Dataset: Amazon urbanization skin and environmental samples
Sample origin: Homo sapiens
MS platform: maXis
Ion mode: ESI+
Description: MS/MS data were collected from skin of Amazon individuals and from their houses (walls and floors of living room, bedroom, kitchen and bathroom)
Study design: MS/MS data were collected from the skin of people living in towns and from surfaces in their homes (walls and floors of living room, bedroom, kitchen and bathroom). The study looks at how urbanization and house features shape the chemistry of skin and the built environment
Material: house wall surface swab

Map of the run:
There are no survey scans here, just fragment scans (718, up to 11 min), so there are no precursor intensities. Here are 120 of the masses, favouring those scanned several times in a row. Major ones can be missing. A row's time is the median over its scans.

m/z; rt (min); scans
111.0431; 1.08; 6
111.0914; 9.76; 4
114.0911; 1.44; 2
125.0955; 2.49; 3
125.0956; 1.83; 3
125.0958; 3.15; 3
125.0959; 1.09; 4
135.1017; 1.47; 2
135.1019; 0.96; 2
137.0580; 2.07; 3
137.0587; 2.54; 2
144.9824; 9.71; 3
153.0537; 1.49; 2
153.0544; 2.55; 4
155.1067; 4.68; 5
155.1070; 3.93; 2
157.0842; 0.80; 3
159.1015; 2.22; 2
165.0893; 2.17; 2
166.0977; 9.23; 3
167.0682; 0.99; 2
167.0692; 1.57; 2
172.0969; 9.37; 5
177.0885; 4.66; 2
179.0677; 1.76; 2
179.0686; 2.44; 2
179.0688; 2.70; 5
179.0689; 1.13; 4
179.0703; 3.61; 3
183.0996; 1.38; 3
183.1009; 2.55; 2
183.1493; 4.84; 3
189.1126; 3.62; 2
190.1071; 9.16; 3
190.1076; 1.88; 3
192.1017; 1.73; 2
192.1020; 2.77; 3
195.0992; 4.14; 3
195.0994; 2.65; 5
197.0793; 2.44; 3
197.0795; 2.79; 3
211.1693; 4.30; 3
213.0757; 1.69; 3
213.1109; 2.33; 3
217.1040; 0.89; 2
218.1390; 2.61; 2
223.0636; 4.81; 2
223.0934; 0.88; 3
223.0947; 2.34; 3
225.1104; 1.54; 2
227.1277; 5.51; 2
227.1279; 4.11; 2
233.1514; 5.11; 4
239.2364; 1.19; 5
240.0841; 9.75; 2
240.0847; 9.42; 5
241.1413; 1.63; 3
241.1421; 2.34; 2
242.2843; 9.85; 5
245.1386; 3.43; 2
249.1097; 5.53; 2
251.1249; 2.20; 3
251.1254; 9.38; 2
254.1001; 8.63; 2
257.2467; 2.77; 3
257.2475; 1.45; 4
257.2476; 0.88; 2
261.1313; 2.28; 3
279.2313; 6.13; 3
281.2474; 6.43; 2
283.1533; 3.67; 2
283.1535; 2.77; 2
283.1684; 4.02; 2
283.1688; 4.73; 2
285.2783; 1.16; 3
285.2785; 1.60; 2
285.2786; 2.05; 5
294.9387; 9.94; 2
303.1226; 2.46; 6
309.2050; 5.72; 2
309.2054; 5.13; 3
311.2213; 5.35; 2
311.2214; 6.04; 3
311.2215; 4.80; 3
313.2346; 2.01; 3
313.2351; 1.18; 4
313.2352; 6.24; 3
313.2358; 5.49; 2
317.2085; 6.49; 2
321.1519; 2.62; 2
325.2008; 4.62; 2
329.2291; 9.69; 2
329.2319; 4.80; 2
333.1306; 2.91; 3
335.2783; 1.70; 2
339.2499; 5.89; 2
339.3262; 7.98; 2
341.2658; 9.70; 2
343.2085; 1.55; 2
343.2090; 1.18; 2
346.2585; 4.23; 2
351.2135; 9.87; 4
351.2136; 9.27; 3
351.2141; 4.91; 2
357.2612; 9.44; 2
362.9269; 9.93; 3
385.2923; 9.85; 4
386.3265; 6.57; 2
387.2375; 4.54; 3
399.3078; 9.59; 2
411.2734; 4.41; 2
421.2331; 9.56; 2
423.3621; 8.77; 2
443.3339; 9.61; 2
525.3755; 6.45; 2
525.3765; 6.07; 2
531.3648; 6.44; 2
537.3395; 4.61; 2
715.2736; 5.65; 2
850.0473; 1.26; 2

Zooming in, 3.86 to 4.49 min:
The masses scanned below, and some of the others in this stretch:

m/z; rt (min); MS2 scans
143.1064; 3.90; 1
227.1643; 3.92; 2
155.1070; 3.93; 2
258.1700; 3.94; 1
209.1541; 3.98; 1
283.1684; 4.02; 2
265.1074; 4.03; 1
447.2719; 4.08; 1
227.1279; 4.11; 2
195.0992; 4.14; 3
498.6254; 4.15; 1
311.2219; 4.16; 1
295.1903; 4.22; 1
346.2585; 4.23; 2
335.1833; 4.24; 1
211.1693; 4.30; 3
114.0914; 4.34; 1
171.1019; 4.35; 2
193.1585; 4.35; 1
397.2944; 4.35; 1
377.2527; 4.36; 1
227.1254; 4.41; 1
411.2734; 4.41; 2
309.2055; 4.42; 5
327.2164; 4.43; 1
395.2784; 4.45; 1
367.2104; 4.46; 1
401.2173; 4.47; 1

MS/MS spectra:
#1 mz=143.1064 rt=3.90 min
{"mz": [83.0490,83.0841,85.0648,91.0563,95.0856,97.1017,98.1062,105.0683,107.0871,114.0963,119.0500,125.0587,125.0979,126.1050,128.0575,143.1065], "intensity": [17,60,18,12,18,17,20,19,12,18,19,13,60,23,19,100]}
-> Ion C8H15O2+, likely [M+H]+ of C8H14O2; structure open.

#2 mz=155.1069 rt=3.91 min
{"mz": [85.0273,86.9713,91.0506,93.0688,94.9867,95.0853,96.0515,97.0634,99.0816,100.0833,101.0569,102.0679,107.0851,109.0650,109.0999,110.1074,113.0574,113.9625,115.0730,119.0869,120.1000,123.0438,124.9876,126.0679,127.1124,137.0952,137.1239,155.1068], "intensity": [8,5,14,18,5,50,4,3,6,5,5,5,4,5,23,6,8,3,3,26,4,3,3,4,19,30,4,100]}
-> Ion C9H15O2+, likely [M+H]+ of C9H14O2; structure open.
Candidates for C9H14O2 [M+H]+, with the chance of each:
5-pent-1-enyloxolan-2-one, CCCC=CC1CCC(=O)O1 0.07
5-(3-methylbut-1-enyl)oxolan-2-one, CC(C)C=CC1CCC(=O)O1 0.04
none of these 0.89
Peak assignments:
85.0273: C4H5O2+ (C5H10 lost)
93.0688: C7H9+ (C2H6O2 lost)
95.0853: C7H11+ (C2H4O2 lost)
107.0851: C8H11+ (CH4O2 lost)
109.0650: C7H9O+ (C2H6O lost)
127.1124: C8H15O+ (CO lost)
137.0952: C9H13O+ (H2O lost)
155.1068: C9H15O2+ (precursor)

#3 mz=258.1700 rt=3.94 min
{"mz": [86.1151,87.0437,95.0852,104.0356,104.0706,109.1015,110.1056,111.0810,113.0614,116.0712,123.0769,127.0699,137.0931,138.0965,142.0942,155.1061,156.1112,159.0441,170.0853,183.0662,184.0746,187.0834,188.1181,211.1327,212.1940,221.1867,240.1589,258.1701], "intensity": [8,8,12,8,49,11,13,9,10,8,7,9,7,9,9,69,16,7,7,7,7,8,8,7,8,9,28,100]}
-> Ion C13H24NO4+, likely [M+H]+ of C13H23NO4; structure open.
Peak assignments:
87.0437: C4H7O2+ (C9H17NO2 lost)
95.0852: C7H11+ (C6H13NO4 lost)
104.0706: C4H10NO2+ (C9H14O2 lost)
109.1015: C8H13+ (C5H11NO4 lost)
111.0810: C7H11O+ (C6H13NO3 lost)
116.0712: C5H10NO2+ (C8H14O2 lost)
155.1061: C9H15O2+ (C4H9NO2 lost)
211.1327: C12H19O3+ (CH5NO lost)
240.1589: C13H22NO3+ (H2O lost)
258.1701: C13H24NO4+ (precursor)

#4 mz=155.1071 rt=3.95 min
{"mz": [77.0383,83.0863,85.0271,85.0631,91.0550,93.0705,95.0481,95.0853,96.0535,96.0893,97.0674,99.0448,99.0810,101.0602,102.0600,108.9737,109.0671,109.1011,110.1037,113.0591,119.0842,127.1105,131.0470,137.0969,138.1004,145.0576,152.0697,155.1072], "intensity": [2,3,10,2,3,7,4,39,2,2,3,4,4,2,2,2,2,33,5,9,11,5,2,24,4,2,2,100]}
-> The ion is C9H15O2+.
Peak assignments:
77.0383: C6H5+
83.0863: C6H11+ (C3H4O2 lost)
91.0550: C7H7+
93.0705: C7H9+ (C2H6O2 lost)
95.0481: C6H7O+ (C3H8O lost)
95.0853: C7H11+ (C2H4O2 lost)
99.0448: C5H7O2+ (C4H8 lost)
99.0810: C6H11O+ (C3H4O lost)
101.0602: C5H9O2+ (C4H6 lost)
109.1011: C8H13+ (CH2O2 lost)
113.0591: C6H9O2+ (C3H6 lost)
137.0969: C9H13O+ (H2O lost)
155.1072: C9H15O2+ (precursor)

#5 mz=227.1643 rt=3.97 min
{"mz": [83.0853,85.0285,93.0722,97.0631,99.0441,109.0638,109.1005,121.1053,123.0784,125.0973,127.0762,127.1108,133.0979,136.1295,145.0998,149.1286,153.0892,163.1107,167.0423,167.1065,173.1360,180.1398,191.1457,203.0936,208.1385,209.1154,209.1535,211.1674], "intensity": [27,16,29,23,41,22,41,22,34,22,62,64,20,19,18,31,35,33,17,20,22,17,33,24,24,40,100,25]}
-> The ion is C13H23O3+.

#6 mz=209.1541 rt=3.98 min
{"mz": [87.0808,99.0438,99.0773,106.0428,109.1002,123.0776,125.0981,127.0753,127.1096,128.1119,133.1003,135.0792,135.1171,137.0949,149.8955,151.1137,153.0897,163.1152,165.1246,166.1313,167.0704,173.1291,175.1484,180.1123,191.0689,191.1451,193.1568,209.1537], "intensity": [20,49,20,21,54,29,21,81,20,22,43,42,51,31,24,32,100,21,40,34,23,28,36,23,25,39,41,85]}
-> The ion is C13H21O2+. A better scan would help confirm this.

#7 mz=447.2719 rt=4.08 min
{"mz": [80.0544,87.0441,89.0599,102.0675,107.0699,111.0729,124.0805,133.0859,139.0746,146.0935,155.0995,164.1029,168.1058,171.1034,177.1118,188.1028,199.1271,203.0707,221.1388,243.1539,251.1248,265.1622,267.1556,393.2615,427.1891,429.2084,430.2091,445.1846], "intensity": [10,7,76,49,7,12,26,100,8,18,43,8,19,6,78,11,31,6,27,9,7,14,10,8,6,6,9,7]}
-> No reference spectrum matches. No formula scored well. Low-mass fragments fit 107.0699 C4H11O3+, 89.0599 C4H9O2+, 87.0441 C4H7O2+. Often a marker: 89.0599 (polyethylene glycol unit); isomers are possible.

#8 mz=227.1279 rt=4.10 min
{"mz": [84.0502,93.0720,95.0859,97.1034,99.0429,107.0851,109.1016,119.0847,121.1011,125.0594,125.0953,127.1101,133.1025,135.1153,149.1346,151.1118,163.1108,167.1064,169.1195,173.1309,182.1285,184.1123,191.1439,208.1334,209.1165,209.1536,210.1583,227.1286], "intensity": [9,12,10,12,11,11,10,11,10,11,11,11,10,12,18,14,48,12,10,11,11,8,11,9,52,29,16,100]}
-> The ion is C12H19O4+.

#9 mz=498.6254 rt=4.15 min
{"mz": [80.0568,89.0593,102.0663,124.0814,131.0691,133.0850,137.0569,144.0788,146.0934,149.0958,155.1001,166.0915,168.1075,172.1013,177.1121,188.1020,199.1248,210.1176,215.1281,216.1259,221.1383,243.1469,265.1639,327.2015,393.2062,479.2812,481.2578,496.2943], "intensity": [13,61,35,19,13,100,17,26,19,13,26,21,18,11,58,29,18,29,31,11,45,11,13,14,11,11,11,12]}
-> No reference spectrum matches. No formula scored well. Low-mass fragments fit 89.0593 C4H9O2+. Often a marker: 89.0593 (polyethylene glycol unit); isomers are possible.

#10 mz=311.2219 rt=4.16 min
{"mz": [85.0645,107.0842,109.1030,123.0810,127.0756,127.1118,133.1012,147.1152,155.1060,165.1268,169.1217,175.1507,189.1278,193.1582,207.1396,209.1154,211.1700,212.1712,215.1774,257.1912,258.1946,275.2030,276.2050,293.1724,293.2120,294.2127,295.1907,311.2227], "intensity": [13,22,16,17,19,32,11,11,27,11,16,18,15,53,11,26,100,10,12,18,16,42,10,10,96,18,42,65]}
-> The ion is C18H31O4+.
Peak assignments:
85.0645: C5H9O+
123.0810: C8H11O+ (C10H20O3 lost)
127.0756: C7H11O2+ (C11H20O2 lost)
127.1118: C8H15O+ (C10H16O3 lost)
133.1012: C10H13+ (C8H18O4 lost)
155.1060: C9H15O2+ (C9H16O2 lost)
165.1268: C11H17O+ (C7H14O3 lost)
169.1217: C10H17O2+ (C8H14O2 lost)
193.1582: C13H21O+ (C5H10O3 lost)
211.1700: C13H23O2+ (C5H8O2 lost)
257.1912: C18H25O+ (3 H2O lost)
293.2120: C18H29O3+ (H2O lost)
295.1907: C17H27O4+ (CH4 lost)
311.2227: C18H31O4+ (precursor)

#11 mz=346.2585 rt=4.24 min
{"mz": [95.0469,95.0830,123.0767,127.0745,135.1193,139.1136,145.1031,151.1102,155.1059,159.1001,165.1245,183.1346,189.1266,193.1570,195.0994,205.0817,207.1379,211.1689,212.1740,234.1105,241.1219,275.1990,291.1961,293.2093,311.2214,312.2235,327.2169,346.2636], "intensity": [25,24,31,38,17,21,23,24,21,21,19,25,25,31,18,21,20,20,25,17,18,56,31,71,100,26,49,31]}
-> Best ion formula, uncertain: C18H36NO5+. Some main peaks are unassigned, so the spectrum may be mixed.

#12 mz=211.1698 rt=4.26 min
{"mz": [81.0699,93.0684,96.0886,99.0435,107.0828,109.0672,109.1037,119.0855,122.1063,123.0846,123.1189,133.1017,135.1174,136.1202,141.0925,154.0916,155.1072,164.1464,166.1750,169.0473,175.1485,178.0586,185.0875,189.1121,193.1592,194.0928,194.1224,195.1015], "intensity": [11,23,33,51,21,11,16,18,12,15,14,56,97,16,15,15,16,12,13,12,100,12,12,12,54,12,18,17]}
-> The ion is C13H23O2+.

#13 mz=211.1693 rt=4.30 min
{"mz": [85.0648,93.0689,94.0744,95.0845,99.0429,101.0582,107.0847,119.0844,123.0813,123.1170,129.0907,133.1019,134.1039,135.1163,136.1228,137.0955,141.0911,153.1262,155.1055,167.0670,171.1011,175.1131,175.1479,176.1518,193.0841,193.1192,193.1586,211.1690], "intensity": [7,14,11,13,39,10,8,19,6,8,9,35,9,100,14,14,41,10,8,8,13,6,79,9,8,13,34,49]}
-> The ion is C13H23O2+. A better scan would help confirm this.
Peak assignments:
85.0648: C5H9O+ (C8H14O lost)
93.0689: C7H9+ (C6H14O2 lost)
95.0845: C7H11+ (C6H12O2 lost)
99.0429: C5H7O2+ (C8H16 lost)
107.0847: C8H11+ (C5H12O2 lost)
123.0813: C8H11O+ (C5H12O lost)
123.1170: C9H15+ (C4H8O2 lost)
129.0907: C7H13O2+ (C6H10 lost)
133.1019: C10H13+
135.1163: C10H15+ (C3H8O2 lost)
137.0955: C9H13O+ (C4H10O lost)
141.0911: C8H13O2+ (C5H10 lost)
153.1262: C10H17O+ (C3H6O lost)
175.1479: C13H19+ (2 H2O lost)
193.1586: C13H21O+ (H2O lost)
211.1690: C13H23O2+ (precursor)

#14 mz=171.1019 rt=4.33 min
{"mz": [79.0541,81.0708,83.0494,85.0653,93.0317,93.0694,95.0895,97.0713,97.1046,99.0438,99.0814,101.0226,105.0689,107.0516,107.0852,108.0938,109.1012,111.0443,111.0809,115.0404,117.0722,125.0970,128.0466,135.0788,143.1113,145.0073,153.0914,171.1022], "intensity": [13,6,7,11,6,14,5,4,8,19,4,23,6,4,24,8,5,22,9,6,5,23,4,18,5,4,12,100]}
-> The ion is C9H15O3+.
Peak assignments:
79.0541: C6H7+ (C3H8O3 lost)
81.0708: C6H9+ (C3H6O3 lost)
83.0494: C5H7O+ (C4H8O2 lost)
85.0653: C5H9O+ (C4H6O2 lost)
93.0694: C7H9+ (C2H6O3 lost)
99.0438: C5H7O2+ (C4H8O lost)
99.0814: C6H11O+ (C3H4O2 lost)
101.0226: C4H5O3+ (C5H10 lost)
105.0689: C8H9+
107.0852: C8H11+ (CH2O2 + H2O lost)
109.1012: C8H13+ (CH2O3 lost)
111.0443: C6H7O2+ (C3H8O lost)
111.0809: C7H11O+ (C2H4O2 lost)
125.0970: C8H13O+ (CH2O2 lost)
153.0914: C9H13O2+ (H2O lost)
171.1022: C9H15O3+ (precursor)

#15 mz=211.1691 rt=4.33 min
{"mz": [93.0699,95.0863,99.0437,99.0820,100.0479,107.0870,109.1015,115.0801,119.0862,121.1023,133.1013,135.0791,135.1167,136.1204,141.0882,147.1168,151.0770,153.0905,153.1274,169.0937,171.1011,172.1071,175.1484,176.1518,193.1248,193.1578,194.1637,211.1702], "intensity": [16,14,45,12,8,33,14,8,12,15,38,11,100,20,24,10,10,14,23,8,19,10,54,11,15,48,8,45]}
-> The ion is C13H23O2+.
Peak assignments:
93.0699: C7H9+ (C6H14O2 lost)
95.0863: C7H11+ (C6H12O2 lost)
99.0437: C5H7O2+ (C8H16 lost)
109.1015: C8H13+ (C5H10O2 lost)
121.1023: C9H13+ (C4H10O2 lost)
133.1013: C10H13+
135.1167: C10H15+ (C3H8O2 lost)
147.1168: C11H15+
153.0905: C9H13O2+ (C4H10 lost)
153.1274: C10H17O+ (C3H6O lost)
175.1484: C13H19+ (2 H2O lost)
193.1578: C13H21O+ (H2O lost)
211.1702: C13H23O2+ (precursor)

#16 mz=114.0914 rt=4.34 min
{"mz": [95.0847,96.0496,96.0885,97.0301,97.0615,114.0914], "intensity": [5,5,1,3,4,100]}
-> The ion is C6H12NO+.

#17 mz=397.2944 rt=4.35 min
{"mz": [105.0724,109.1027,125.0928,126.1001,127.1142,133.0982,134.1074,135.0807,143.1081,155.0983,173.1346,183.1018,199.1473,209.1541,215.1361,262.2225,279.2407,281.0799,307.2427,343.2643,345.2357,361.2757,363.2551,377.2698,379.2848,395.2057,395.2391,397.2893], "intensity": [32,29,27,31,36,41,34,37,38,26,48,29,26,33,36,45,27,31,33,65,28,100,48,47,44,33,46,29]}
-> The ion is C23H41O5+. Some main peaks are unassigned, so the spectrum may be mixed.

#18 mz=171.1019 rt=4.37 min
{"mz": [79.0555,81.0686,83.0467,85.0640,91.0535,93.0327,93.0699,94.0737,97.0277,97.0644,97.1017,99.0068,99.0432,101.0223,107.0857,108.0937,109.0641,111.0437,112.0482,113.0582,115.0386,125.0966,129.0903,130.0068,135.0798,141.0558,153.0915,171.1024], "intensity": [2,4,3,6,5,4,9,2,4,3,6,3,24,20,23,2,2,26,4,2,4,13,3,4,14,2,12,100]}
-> The ion is C9H15O3+.
Peak assignments:
85.0640: C5H9O+ (C4H6O2 lost)
91.0535: C7H7+
93.0327: C6H5O+
93.0699: C7H9+ (C2H6O3 lost)
97.0277: C5H5O2+ (C4H10O lost)
97.0644: C6H9O+ (C3H6O2 lost)
97.1017: C7H13+ (C2H2O3 lost)
99.0068: C4H3O3+ (C5H12 lost)
99.0432: C5H7O2+ (C4H8O lost)
101.0223: C4H5O3+ (C5H10 lost)
107.0857: C8H11+ (CH2O2 + H2O lost)
109.0641: C7H9O+ (C2H6O2 lost)
111.0437: C6H7O2+ (C3H8O lost)
115.0386: C5H7O3+ (C4H8 lost)
125.0966: C8H13O+ (CH2O2 lost)
129.0903: C7H13O2+ (C2H2O lost)
135.0798: C9H11O+ (2 H2O lost)
153.0915: C9H13O2+ (H2O lost)
171.1024: C9H15O3+ (precursor)

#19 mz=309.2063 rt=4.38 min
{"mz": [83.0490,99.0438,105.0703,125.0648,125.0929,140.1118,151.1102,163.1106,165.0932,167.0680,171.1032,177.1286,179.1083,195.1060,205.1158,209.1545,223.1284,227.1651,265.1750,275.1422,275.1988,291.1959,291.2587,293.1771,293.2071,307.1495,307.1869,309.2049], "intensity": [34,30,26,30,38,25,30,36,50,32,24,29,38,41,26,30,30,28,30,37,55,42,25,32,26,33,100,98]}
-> Best ion formula, uncertain: C18H29O4+. Some main peaks are unassigned, so the spectrum may be mixed.

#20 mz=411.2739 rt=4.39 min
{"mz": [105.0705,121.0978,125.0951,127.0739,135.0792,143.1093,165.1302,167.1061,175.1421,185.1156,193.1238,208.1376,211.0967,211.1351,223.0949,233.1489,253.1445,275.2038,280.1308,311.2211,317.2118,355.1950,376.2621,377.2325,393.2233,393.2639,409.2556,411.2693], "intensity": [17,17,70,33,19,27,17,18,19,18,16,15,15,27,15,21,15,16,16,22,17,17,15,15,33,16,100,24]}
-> The ion is C23H39O6+.

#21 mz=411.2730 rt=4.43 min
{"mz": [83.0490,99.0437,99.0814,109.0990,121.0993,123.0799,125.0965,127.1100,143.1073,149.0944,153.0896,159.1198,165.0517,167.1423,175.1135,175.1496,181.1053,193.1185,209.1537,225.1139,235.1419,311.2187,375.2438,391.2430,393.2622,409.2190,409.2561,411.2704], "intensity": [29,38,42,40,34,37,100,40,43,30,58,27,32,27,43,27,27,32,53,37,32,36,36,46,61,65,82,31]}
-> Best ion formula, uncertain: C23H39O6+. A better scan would help confirm this.

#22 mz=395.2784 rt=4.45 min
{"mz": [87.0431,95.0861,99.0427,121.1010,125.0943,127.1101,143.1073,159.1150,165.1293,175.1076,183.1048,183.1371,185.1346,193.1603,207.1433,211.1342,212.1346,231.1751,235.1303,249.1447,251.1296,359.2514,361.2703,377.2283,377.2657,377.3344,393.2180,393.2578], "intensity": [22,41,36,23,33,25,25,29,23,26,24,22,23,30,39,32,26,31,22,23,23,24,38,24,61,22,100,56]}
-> Best ion formula, uncertain: C23H39O5+. A better scan would help confirm this.

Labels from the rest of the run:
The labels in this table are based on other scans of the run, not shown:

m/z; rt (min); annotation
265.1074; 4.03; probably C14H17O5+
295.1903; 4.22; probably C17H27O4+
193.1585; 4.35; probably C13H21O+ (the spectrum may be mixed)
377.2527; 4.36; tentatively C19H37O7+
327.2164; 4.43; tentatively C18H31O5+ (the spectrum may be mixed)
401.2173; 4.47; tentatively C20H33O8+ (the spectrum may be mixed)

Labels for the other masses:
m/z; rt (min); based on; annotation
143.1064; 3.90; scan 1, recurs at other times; probably C8H14O2 [M+H]+ (perhaps background, or a peak's tail)
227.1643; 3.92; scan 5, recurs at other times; probably C13H23O3+ (perhaps background, or a peak's tail)
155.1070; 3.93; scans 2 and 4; probably C9H14O2 [M+H]+
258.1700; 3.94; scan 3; probably C13H23NO4 [M+H]+
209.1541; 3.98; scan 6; probably C13H21O2+
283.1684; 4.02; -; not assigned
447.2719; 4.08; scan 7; not assigned
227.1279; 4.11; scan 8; probably C12H19O4+
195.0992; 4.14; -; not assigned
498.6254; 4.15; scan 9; not assigned
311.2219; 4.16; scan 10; C18H31O4+
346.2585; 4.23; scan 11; tentatively C18H36NO5+ (the spectrum may be mixed)
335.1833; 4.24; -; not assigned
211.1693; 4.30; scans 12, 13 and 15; probably C13H23O2+
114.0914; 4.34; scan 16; probably C6H12NO+
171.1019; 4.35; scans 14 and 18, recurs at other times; C9H15O3+ (perhaps background, or a peak's tail)
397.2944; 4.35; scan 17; probably C23H41O5+ (the spectrum may be mixed)
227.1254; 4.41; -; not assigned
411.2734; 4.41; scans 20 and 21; probably C23H39O6+
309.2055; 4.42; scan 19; tentatively C18H29O4+ (the spectrum may be mixed)
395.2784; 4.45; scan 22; tentatively C23H39O5+
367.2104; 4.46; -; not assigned